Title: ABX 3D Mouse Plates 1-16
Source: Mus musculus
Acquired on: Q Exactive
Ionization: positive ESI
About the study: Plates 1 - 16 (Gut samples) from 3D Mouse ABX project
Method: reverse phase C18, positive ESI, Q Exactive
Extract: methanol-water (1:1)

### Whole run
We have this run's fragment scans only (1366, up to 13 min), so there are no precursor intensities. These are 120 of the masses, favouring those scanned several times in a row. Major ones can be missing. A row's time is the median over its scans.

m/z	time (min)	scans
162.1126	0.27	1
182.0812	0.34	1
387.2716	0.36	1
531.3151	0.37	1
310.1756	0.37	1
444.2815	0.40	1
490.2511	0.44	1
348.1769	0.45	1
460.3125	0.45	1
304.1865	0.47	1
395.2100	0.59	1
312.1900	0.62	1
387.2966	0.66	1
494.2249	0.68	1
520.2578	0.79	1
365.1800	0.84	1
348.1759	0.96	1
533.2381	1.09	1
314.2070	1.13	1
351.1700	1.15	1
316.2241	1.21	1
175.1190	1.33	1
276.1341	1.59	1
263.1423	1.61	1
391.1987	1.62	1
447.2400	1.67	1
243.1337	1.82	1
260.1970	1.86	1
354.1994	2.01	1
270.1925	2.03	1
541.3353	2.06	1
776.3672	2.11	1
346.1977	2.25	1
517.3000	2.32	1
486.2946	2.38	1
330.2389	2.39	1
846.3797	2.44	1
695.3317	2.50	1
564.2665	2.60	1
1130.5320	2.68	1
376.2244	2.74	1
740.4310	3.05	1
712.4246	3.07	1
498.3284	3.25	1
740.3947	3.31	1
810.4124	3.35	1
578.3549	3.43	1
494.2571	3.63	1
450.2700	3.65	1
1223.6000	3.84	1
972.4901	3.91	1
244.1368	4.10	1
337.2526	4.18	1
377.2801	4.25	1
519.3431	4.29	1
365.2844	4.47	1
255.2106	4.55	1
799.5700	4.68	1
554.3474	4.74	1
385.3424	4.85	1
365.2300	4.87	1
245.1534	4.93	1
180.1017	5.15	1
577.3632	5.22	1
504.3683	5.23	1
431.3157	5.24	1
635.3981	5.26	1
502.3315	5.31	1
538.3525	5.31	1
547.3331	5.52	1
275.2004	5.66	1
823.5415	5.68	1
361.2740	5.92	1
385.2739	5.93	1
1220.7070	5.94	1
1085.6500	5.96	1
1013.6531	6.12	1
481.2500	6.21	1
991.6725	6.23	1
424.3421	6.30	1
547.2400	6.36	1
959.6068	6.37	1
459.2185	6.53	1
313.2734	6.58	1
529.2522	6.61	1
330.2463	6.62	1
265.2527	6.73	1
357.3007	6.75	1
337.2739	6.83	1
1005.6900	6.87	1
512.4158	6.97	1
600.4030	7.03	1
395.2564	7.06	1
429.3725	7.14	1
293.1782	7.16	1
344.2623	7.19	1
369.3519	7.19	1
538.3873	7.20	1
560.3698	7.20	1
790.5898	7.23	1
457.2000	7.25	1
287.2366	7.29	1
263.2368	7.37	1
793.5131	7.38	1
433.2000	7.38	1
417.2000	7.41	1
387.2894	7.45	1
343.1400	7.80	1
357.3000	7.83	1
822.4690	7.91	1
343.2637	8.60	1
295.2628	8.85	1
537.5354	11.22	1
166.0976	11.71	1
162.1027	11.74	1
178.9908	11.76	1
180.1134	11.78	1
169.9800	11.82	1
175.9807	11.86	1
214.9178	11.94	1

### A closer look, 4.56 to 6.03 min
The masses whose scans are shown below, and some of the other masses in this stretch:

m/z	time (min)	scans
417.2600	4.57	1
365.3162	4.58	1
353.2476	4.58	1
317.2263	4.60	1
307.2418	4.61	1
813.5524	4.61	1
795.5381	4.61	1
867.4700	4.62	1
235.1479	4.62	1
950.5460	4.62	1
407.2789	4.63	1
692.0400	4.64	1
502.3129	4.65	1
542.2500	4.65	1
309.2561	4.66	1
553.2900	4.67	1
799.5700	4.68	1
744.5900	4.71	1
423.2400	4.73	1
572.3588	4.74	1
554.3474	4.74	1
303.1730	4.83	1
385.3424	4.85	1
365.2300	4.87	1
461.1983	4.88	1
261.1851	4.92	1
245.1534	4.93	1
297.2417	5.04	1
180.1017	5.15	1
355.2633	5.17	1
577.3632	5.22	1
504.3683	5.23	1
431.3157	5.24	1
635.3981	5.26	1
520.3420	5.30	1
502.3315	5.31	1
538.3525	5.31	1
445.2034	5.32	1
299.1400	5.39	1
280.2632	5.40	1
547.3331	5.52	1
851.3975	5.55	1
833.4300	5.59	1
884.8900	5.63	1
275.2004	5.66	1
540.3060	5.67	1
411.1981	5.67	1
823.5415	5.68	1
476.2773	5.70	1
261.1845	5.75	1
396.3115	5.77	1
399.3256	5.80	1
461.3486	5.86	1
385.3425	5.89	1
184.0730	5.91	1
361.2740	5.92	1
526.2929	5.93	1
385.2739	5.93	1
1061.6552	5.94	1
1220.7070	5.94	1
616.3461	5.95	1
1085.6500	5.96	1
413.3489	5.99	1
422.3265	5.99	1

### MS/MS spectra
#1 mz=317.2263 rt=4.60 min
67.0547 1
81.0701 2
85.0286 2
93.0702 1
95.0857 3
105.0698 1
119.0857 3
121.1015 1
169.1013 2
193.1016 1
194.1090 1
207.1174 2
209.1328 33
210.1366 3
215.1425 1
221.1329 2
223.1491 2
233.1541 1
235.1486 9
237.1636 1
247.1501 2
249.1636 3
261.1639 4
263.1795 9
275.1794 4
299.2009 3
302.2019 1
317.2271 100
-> Best ion formula, uncertain: C24H29+.
Peaks: 317.2271 precursor | 275.1794 C21H23+ | 263.1795 C20H23+ | 261.1639 C20H21+ | 249.1636 C19H21+ | 237.1636 C18H21+ | 235.1486 C18H19+ | 223.1491 C17H19+ | 221.1329 C17H17+ | 209.1328 C16H17+ | 207.1174 C16H15+ | 193.1016 C15H13+ | 169.1013 C13H13+ | 121.1015 C9H13+ | 119.0857 C9H11+ | 105.0698 C8H9+ | 95.0857 C7H11+ | 93.0702 C7H9+ | 81.0701 C6H9+

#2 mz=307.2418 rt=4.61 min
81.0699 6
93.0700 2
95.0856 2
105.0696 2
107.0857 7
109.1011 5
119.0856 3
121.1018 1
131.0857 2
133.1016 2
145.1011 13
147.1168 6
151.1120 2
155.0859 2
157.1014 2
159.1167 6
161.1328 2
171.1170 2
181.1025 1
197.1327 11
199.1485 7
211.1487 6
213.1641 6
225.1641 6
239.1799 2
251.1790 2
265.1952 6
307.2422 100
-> Best ion formula, uncertain: C23H31+. This ion alone may not settle the call.
Peaks: 307.2422 precursor | 265.1952 C20H25+ | 251.1790 C19H23+ | 239.1799 C18H23+ | 225.1641 C17H21+ | 213.1641 C16H21+ | 211.1487 C16H19+ | 199.1485 C15H19+ | 197.1327 C15H17+ | 171.1170 C13H15+ | 161.1328 C12H17+ | 159.1167 C12H15+ | 157.1014 C12H13+ | 155.0859 C12H11+ | 147.1168 C11H15+ | 145.1011 C11H13+ | 133.1016 C10H13+ | 131.0857 C10H11+ | 121.1018 C9H13+ | 119.0856 C9H11+ | 109.1011 C8H13+ | 107.0857 C8H11+ | 105.0696 C8H9+ | 95.0856 C7H11+ | 93.0700 C7H9+ | 81.0699 C6H9+

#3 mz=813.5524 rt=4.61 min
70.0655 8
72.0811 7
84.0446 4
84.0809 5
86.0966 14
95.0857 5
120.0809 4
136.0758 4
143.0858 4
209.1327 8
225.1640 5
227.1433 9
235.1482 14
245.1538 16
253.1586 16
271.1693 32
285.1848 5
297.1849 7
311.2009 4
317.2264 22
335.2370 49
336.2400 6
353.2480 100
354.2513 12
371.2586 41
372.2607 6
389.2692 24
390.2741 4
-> Fragments with one fitting formula: 86.0966 C5H12N+, 84.0809 C5H10N+, 72.0811 C4H10N+, 70.0655 C4H8N+.

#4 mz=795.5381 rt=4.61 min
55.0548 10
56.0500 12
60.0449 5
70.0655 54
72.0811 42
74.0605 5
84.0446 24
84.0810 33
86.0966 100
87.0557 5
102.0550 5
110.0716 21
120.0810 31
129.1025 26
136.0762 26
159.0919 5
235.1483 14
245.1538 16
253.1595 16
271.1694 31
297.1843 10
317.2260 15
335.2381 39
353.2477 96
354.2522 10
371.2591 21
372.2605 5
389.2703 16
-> Fragments with one fitting formula: 136.0762 C8H10NO+, 120.0810 C8H10N+, 110.0716 C5H8N3+, 102.0550 C4H8NO2+, 87.0557 C3H7N2O+, 86.0966 C5H12N+, 84.0810 C5H10N+, 84.0446 C4H6NO+, 72.0811 C4H10N+, 70.0655 C4H8N+, 56.0500 C3H6N+, 55.0548 C4H7+. Commonly read as 136.0762 (tyrosine immonium), 120.0810 (phenylalanine immonium), 110.0716 (histidine immonium), though other structures fit.

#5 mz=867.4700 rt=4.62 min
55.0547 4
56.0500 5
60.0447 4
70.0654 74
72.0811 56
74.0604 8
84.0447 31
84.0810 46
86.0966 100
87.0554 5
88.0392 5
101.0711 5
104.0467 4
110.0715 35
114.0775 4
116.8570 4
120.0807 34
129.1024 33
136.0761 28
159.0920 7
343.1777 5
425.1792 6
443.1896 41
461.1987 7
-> Fragments with one fitting formula: 159.0920 C10H11N2+, 136.0761 C8H10NO+, 120.0807 C8H10N+, 110.0715 C5H8N3+, 87.0554 C3H7N2O+, 86.0966 C5H12N+, 84.0810 C5H10N+, 84.0447 C4H6NO+, 74.0604 C3H8NO+, 72.0811 C4H10N+, 70.0654 C4H8N+. Commonly read as 136.0761 (tyrosine immonium), 120.0807 (phenylalanine immonium), 110.0715 (histidine immonium), though other structures fit.

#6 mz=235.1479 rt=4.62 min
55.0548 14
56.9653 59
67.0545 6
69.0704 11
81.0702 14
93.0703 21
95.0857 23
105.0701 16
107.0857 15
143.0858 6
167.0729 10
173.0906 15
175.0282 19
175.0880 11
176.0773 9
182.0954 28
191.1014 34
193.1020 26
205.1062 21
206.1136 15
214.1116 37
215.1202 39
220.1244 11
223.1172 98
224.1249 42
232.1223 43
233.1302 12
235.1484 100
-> Neutral losses: C3H6 to 193.1020. Fragments with one fitting formula: 143.0858 C11H11+, 105.0701 C8H9+, 93.0703 C7H9+, 81.0702 C6H9+, 69.0704 C5H9+, 67.0545 C5H7+, 55.0548 C4H7+.

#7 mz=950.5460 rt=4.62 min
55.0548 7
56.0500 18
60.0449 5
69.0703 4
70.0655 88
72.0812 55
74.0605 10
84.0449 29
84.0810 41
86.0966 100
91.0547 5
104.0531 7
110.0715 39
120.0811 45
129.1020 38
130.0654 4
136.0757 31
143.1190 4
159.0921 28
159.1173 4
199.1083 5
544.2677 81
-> Fragments with one fitting formula: 159.0921 C10H11N2+, 136.0757 C8H10NO+, 120.0811 C8H10N+, 110.0715 C5H8N3+, 86.0966 C5H12N+, 84.0810 C5H10N+, 84.0449 C4H6NO+, 74.0605 C3H8NO+, 72.0812 C4H10N+, 70.0655 C4H8N+, 60.0449 C2H6NO+, 56.0500 C3H6N+, 55.0548 C4H7+. Commonly read as 159.0921 (tryptophan immonium), 136.0757 (tyrosine immonium), 120.0811 (phenylalanine immonium), though other structures fit.

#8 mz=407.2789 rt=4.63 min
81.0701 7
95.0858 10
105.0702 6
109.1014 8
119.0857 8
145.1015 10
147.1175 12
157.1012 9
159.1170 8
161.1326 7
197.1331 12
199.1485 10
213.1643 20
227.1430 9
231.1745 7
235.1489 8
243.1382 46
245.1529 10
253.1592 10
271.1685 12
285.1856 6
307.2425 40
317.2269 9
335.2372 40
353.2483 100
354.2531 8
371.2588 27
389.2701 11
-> [M+H]+, C24H38O5, CC(CCC(=O)O)C1CCC2C3C(O)CC4CC(O)CCC4(C)C3CC(=O)C12C, 3-alpha-7-beta-12-keto [level 2].
Peaks: 389.2701 C24H37O4+ | 371.2588 C24H35O3+ | 353.2483 C24H33O2+ | 335.2372 C24H31O+ | 317.2269 C24H29+ | 307.2425 C23H31+ | 231.1745 C16H23O+ | 213.1643 C16H21+ | 199.1485 C15H19+ | 197.1331 C15H17+ | 161.1326 C12H17+ | 159.1170 C12H15+ | 157.1012 C12H13+ | 147.1175 C11H15+ | 145.1015 C11H13+ | 119.0857 C9H11+ | 109.1014 C8H13+ | 105.0702 C8H9+ | 95.0858 C7H11+ | 81.0701 C6H9+

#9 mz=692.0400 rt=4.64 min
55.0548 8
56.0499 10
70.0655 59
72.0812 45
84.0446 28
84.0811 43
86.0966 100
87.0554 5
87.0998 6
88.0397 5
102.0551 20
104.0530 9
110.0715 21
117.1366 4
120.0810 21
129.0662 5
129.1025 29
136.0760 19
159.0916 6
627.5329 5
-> Fragments with one fitting formula: 159.0916 C10H11N2+, 136.0760 C8H10NO+, 129.0662 C5H9N2O2+, 120.0810 C8H10N+, 110.0715 C5H8N3+, 102.0551 C4H8NO2+, 87.0554 C3H7N2O+, 86.0966 C5H12N+, 84.0811 C5H10N+, 84.0446 C4H6NO+, 72.0812 C4H10N+, 70.0655 C4H8N+, 56.0499 C3H6N+, 55.0548 C4H7+. Commonly read as 136.0760 (tyrosine immonium), 120.0810 (phenylalanine immonium), 110.0715 (histidine immonium), though other structures fit.

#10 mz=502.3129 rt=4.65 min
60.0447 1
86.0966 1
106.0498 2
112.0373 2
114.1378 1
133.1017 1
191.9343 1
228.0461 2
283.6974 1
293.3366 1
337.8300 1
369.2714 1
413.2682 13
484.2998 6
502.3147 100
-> Best ion formula, uncertain: C27H45NNaO6+. A better scan would help confirm this.
Peaks: 502.3147 precursor | 133.1017 C10H13+ | 112.0373 C3H7NNaO2+ | 106.0498 C3H8NO3+ | 86.0966 C5H12N+ | 60.0447 C2H6NO+
Candidates for C27H45NO6 [M+Na]+, with the chance of each: Ala-CA, CC(NC(=O)CCC(C)C1CCC2C3C(O)CC4CC(O)CCC4(C)C3CC(O)C12C)C(=O)O (9%) | COC(=O)CNC(=O)CCC(C)C1CCC2C3C(O)CC4CC(O)CCC4(C)C3CC(O)C12C (in silico) (3%) | CCNC(=O)OC1CCC2(C)C(C1)CC(O)C1C2CC(O)C2(C)C(C(C)CCC(=O)O)CCC12 (3%) | CNCC(=O)OC1CCC2(C)C(C1)CC(O)C1C2CC(O)C2(C)C(C(C)CCC(=O)O)CCC12 (3%) | none of these (82%)

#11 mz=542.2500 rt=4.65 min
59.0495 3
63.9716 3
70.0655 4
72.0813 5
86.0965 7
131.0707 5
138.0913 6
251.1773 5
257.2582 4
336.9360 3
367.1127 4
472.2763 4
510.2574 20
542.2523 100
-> Fragments with one fitting formula: 138.0913 C8H12NO+, 131.0707 C6H11O3+, 86.0965 C5H12N+, 72.0813 C4H10N+, 70.0655 C4H8N+, 59.0495 C3H7O+. Commonly read as 86.0965 (leucine or isoleucine immonium), 70.0655 (proline immonium), though other structures fit.

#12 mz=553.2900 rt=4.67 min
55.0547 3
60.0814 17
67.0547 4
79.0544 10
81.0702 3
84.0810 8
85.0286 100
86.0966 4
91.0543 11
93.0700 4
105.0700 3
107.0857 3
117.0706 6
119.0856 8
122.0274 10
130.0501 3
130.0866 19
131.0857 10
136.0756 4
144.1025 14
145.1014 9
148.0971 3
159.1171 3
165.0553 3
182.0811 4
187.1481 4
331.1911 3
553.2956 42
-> Fragments with one fitting formula: 145.1014 C11H13+, 144.1025 C7H14NO2+, 131.0857 C10H11+, 130.0866 C6H12NO2+, 119.0856 C9H11+, 117.0706 C9H9+, 91.0543 C7H7+, 85.0286 C4H5O2+, 84.0810 C5H10N+, 79.0544 C6H7+, 60.0814 C3H10N+. Commonly read as 85.0286 (the acylcarnitine marker), though other structures fit. Ranked ion formulas (unconfirmed): C31H41N2O7+ 0.18.

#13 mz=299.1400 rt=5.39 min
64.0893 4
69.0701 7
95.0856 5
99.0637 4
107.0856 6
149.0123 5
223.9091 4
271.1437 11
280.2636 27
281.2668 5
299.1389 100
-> Best ion formula, uncertain: C17H19N2O3+. A better scan would help confirm this.

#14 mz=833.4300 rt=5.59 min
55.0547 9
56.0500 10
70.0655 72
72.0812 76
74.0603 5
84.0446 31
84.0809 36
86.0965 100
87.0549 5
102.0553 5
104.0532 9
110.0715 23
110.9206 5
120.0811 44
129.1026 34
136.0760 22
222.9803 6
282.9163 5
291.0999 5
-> Fragments with one fitting formula: 136.0760 C8H10NO+, 120.0811 C8H10N+, 110.0715 C5H8N3+, 102.0553 C4H8NO2+, 87.0549 C3H7N2O+, 86.0965 C5H12N+, 84.0809 C5H10N+, 84.0446 C4H6NO+, 74.0603 C3H8NO+, 72.0812 C4H10N+, 70.0655 C4H8N+, 56.0500 C3H6N+, 55.0547 C4H7+. Commonly read as 136.0760 (tyrosine immonium), 120.0811 (phenylalanine immonium), 110.0715 (histidine immonium), though other structures fit.

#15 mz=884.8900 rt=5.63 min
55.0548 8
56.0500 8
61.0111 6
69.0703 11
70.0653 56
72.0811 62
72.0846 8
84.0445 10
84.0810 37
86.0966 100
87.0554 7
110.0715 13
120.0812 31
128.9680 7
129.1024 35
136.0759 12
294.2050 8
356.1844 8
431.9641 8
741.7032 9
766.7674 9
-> Fragments with one fitting formula: 136.0759 C8H10NO+, 120.0812 C8H10N+, 110.0715 C5H8N3+, 87.0554 C3H7N2O+, 86.0966 C5H12N+, 84.0810 C5H10N+, 84.0445 C4H6NO+, 72.0811 C4H10N+, 70.0653 C4H8N+, 69.0703 C5H9+, 56.0500 C3H6N+, 55.0548 C4H7+. Commonly read as 120.0812 (phenylalanine immonium), 86.0966 (leucine or isoleucine immonium), 84.0810 (lysine or pipecolate immonium), though other structures fit.

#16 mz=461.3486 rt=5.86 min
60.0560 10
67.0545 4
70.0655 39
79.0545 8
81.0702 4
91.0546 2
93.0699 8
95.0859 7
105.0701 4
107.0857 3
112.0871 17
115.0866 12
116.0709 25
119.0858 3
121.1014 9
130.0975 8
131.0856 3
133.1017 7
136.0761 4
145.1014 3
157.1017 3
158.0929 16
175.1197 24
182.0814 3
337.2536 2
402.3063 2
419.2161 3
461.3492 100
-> Lipid FA 20:4 amide of arginine (C26H44N4O3, [M+H]+), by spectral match.
Peaks: 461.3492 precursor | 175.1197 C6H15N4O2+ | 158.0929 C6H12N3O2+ | 145.1014 C11H13+ | 133.1017 C10H13+ | 131.0856 C10H11+ | 130.0975 C5H12N3O+ | 121.1014 C9H13+ | 119.0858 C9H11+ | 116.0709 C5H10NO2+ | 115.0866 C5H11N2O+ | 112.0871 C5H10N3+ | 107.0857 C8H11+ | 105.0701 C8H9+ | 95.0859 C7H11+ | 93.0699 C7H9+ | 91.0546 C7H7+ | 81.0702 C6H9+ | 79.0545 C6H7+ | 70.0655 C4H8N+ | 67.0545 C5H7+

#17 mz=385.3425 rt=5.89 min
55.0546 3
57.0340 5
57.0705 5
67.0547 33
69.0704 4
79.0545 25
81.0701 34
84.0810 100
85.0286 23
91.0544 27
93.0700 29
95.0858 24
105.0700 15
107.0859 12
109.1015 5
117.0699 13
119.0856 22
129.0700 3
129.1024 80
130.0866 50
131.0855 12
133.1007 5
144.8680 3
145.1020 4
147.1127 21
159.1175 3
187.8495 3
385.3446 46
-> [M+H]+ of C22H44N2O3. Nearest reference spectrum Lys-C16:0, CCCCCCCCCCCCCCCC(=O)NC(CCCCN)C(=O)O; the fit is partial, so an isomer is as likely. The spectrum does not separate it from CCCCCCCCCCCCCCCC(=O)NCCCCC(N)C(=O)O.
Peaks: 385.3446 precursor | 147.1127 C6H15N2O2+ | 130.0866 C6H12NO2+ | 109.1015 C8H13+ | 95.0858 C7H11+ | 84.0810 C5H10N+ | 81.0701 C6H9+ | 69.0704 C5H9+ | 67.0547 C5H7+ | 57.0705 C4H9+

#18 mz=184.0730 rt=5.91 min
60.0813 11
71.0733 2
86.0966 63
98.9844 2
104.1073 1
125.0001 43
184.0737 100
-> Ion formula C5H15NO4P+; adduct and structure open.
Peaks: 184.0737 precursor | 125.0001 C2H6O4P+ | 86.0966 C5H12N+ | 60.0813 C3H10N+

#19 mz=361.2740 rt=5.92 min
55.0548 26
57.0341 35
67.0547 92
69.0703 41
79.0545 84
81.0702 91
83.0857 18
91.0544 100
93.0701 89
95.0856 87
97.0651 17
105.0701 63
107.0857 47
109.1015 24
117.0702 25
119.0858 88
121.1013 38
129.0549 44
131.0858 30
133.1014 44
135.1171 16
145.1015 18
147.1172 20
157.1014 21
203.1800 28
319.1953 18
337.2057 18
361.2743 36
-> Ion formula C23H37O3+; adduct and structure open.
Peaks: 361.2743 precursor | 203.1800 C15H23+ | 157.1014 C12H13+ | 147.1172 C11H15+ | 145.1015 C11H13+ | 135.1171 C10H15+ | 133.1014 C10H13+ | 131.0858 C10H11+ | 129.0549 C6H9O3+ | 121.1013 C9H13+ | 119.0858 C9H11+ | 117.0702 C9H9+ | 109.1015 C8H13+ | 107.0857 C8H11+ | 105.0701 C8H9+ | 97.0651 C6H9O+ | 95.0856 C7H11+ | 93.0701 C7H9+ | 91.0544 C7H7+ | 83.0857 C6H11+ | 81.0702 C6H9+ | 79.0545 C6H7+ | 69.0703 C5H9+ | 67.0547 C5H7+ | 57.0341 C3H5O+ | 55.0548 C4H7+

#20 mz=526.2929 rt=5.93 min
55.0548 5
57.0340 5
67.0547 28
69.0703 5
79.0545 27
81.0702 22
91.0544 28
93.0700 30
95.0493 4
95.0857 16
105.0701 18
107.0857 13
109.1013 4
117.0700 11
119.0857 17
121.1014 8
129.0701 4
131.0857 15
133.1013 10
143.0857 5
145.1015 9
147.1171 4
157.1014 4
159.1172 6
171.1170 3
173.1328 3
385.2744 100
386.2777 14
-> Lipid: LPE 22:6 (C27H44NO7P, [M+H]+). Double-bond position and branching are not determined.
Peaks: 385.2744 C25H37O3+ | 159.1172 C12H15+ | 147.1171 C11H15+ | 145.1015 C11H13+ | 143.0857 C11H11+ | 133.1013 C10H13+ | 131.0857 C10H11+ | 129.0701 C10H9+ | 121.1014 C9H13+ | 119.0857 C9H11+ | 117.0700 C9H9+ | 109.1013 C8H13+ | 107.0857 C8H11+ | 105.0701 C8H9+ | 95.0857 C7H11+ | 93.0700 C7H9+ | 91.0544 C7H7+ | 81.0702 C6H9+ | 79.0545 C6H7+ | 69.0703 C5H9+ | 67.0547 C5H7+ | 57.0340 C3H5O+ | 55.0548 C4H7+

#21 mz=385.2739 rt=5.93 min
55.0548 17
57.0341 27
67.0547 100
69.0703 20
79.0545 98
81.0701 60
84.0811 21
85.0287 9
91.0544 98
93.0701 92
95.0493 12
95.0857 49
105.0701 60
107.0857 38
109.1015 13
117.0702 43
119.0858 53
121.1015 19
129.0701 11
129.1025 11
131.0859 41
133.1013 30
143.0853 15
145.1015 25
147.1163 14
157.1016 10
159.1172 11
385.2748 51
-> Precursor ion composition C25H37O3+; no structure assigned.
Peaks: 385.2748 precursor | 159.1172 C12H15+ | 157.1016 C12H13+ | 147.1163 C11H15+ | 145.1015 C11H13+ | 143.0853 C11H11+ | 133.1013 C10H13+ | 131.0859 C10H11+ | 129.0701 C10H9+ | 121.1015 C9H13+ | 119.0858 C9H11+ | 117.0702 C9H9+ | 109.1015 C8H13+ | 107.0857 C8H11+ | 105.0701 C8H9+ | 95.0857 C7H11+ | 95.0493 C6H7O+ | 93.0701 C7H9+ | 91.0544 C7H7+ | 85.0287 C4H5O2+ | 81.0701 C6H9+ | 79.0545 C6H7+ | 69.0703 C5H9+ | 67.0547 C5H7+ | 57.0341 C3H5O+ | 55.0548 C4H7+

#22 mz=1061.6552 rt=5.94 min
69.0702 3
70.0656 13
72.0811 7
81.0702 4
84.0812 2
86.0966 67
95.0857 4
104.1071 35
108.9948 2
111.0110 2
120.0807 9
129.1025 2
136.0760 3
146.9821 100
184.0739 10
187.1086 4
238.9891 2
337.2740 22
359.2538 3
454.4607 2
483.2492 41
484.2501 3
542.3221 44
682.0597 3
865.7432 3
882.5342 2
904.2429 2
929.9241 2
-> Ion formula C52H100N2NaO14P2+; adduct and structure open.
Peaks: 187.1086 C8H15N2O3+ | 146.9821 C2H5NaO4P+ | 120.0807 C8H10N+ | 104.1071 C5H14NO+ | 95.0857 C7H11+ | 86.0966 C5H12N+ | 81.0702 C6H9+ | 72.0811 C4H10N+ | 70.0656 C4H8N+

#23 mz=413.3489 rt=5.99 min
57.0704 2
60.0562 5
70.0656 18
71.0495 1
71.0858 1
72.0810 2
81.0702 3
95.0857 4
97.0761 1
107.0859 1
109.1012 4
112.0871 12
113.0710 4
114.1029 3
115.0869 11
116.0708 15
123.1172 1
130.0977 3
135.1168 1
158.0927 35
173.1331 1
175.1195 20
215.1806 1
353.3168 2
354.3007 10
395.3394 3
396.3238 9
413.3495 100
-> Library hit: C16:0 N-Acyl Arginine; C22H44N4O3; [M+H]+; CCCCCCCCCCCCCCCC(=O)NC(CCCN=C(N)N)C(=O)O. Branching and double-bond position are not determined by this spectrum.
Peaks: 413.3495 precursor | 396.3238 C22H42N3O3+ | 395.3394 C22H43N4O2+ | 354.3007 C21H40NO3+ | 353.3168 C21H41N2O2+ | 175.1195 C6H15N4O2+ | 158.0927 C6H12N3O2+ | 130.0977 C5H12N3O+ | 123.1172 C9H15+ | 116.0708 C5H10NO2+ | 115.0869 C5H11N2O+ | 114.1029 C5H12N3+ | 113.0710 C5H9N2O+ | 112.0871 C5H10N3+ | 109.1012 C8H13+ | 97.0761 C5H9N2+ | 95.0857 C7H11+ | 81.0702 C6H9+ | 72.0810 C4H10N+ | 71.0858 C5H11+ | 71.0495 C4H7O+ | 70.0656 C4H8N+ | 57.0704 C4H9+

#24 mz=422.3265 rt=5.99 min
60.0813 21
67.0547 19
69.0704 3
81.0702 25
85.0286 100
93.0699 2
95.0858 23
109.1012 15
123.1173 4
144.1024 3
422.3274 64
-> Ion formula C25H44NO4+; adduct and structure open. Class: Fatty Acyls.
Peaks: 422.3274 precursor | 109.1012 C8H13+ | 95.0858 C7H11+ | 85.0286 C4H5O2+ | 81.0702 C6H9+ | 67.0547 C5H7+ | 60.0813 C3H10N+

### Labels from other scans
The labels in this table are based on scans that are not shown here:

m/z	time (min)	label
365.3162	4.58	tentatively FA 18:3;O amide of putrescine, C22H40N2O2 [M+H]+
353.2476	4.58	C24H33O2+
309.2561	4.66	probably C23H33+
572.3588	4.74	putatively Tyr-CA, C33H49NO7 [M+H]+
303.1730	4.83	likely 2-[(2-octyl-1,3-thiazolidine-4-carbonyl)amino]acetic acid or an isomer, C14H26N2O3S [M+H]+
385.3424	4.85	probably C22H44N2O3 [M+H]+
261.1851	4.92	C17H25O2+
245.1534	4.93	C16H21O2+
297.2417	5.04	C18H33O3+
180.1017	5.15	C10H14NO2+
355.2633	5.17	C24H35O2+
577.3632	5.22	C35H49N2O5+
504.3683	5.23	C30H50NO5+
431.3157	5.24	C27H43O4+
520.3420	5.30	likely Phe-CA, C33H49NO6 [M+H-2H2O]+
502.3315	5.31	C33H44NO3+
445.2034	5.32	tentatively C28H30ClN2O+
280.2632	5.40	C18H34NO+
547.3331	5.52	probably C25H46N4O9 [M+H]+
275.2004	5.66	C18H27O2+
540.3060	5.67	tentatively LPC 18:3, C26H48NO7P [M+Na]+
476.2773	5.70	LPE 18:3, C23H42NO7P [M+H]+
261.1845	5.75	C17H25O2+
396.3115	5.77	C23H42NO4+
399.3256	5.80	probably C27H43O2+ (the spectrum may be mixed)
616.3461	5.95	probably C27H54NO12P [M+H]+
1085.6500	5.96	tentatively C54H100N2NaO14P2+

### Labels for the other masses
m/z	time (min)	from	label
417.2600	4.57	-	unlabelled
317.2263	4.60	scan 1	tentatively C24H29+
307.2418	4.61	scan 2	tentatively C23H31+
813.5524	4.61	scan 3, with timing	probably [2M+H]+ of the molecule that gives 407.2789 (putatively 3-alpha-7-beta-12-keto)
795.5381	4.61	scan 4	unlabelled
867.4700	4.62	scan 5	unlabelled
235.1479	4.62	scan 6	unlabelled
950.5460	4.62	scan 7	unlabelled
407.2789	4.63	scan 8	putatively 3-alpha-7-beta-12-keto, C24H38O5 [M+H]+
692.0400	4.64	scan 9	unlabelled
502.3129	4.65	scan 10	tentatively C27H45NNaO6+
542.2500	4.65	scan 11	unlabelled
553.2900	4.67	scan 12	unlabelled
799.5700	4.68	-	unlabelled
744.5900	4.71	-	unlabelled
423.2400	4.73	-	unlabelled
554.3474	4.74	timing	probably [M+H-H2O]+ of the molecule that gives 572.3588 (putatively Tyr-CA)
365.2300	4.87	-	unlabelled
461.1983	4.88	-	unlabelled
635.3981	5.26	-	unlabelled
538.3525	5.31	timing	probably [M+H-H2O]+ of the molecule that gives 520.3420 (likely Phe-CA)
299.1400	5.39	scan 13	tentatively C17H19N2O3+
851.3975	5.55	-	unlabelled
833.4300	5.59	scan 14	unlabelled
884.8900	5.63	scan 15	unlabelled
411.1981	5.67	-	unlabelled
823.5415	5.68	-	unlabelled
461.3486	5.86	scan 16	putatively FA 20:4 amide of arginine, C26H44N4O3 [M+H]+
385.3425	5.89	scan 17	tentatively Lys-C16:0 or an isomer, C22H44N2O3 [M+H]+
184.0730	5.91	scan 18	C5H15NO4P+
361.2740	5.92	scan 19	C23H37O3+
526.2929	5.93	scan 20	LPE 22:6, C27H44NO7P [M+H]+
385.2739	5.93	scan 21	C25H37O3+
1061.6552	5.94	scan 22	C52H100N2NaO14P2+
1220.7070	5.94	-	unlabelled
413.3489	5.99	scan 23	putatively C16:0 N-Acyl Arginine or an isomer, C22H44N4O3 [M+H]+
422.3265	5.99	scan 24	C25H44NO4+

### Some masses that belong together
- At 4.63 min, 2 masses probably come from one molecule, putatively 3-alpha-7-beta-12-keto (C24H38O5): 407.2789 [M+H]+ and 813.5524 [2M+H]+.
- At 4.74 min, 2 masses probably come from one molecule, putatively Tyr-CA (C33H49NO7): 572.3588 [M+H]+ and 554.3474 [M+H-H2O]+.
- At 5.30 min, 2 masses probably come from one molecule, likely Phe-CA (C33H49NO6): 520.3420 [M+H-2H2O]+ and 538.3525 [M+H-H2O]+.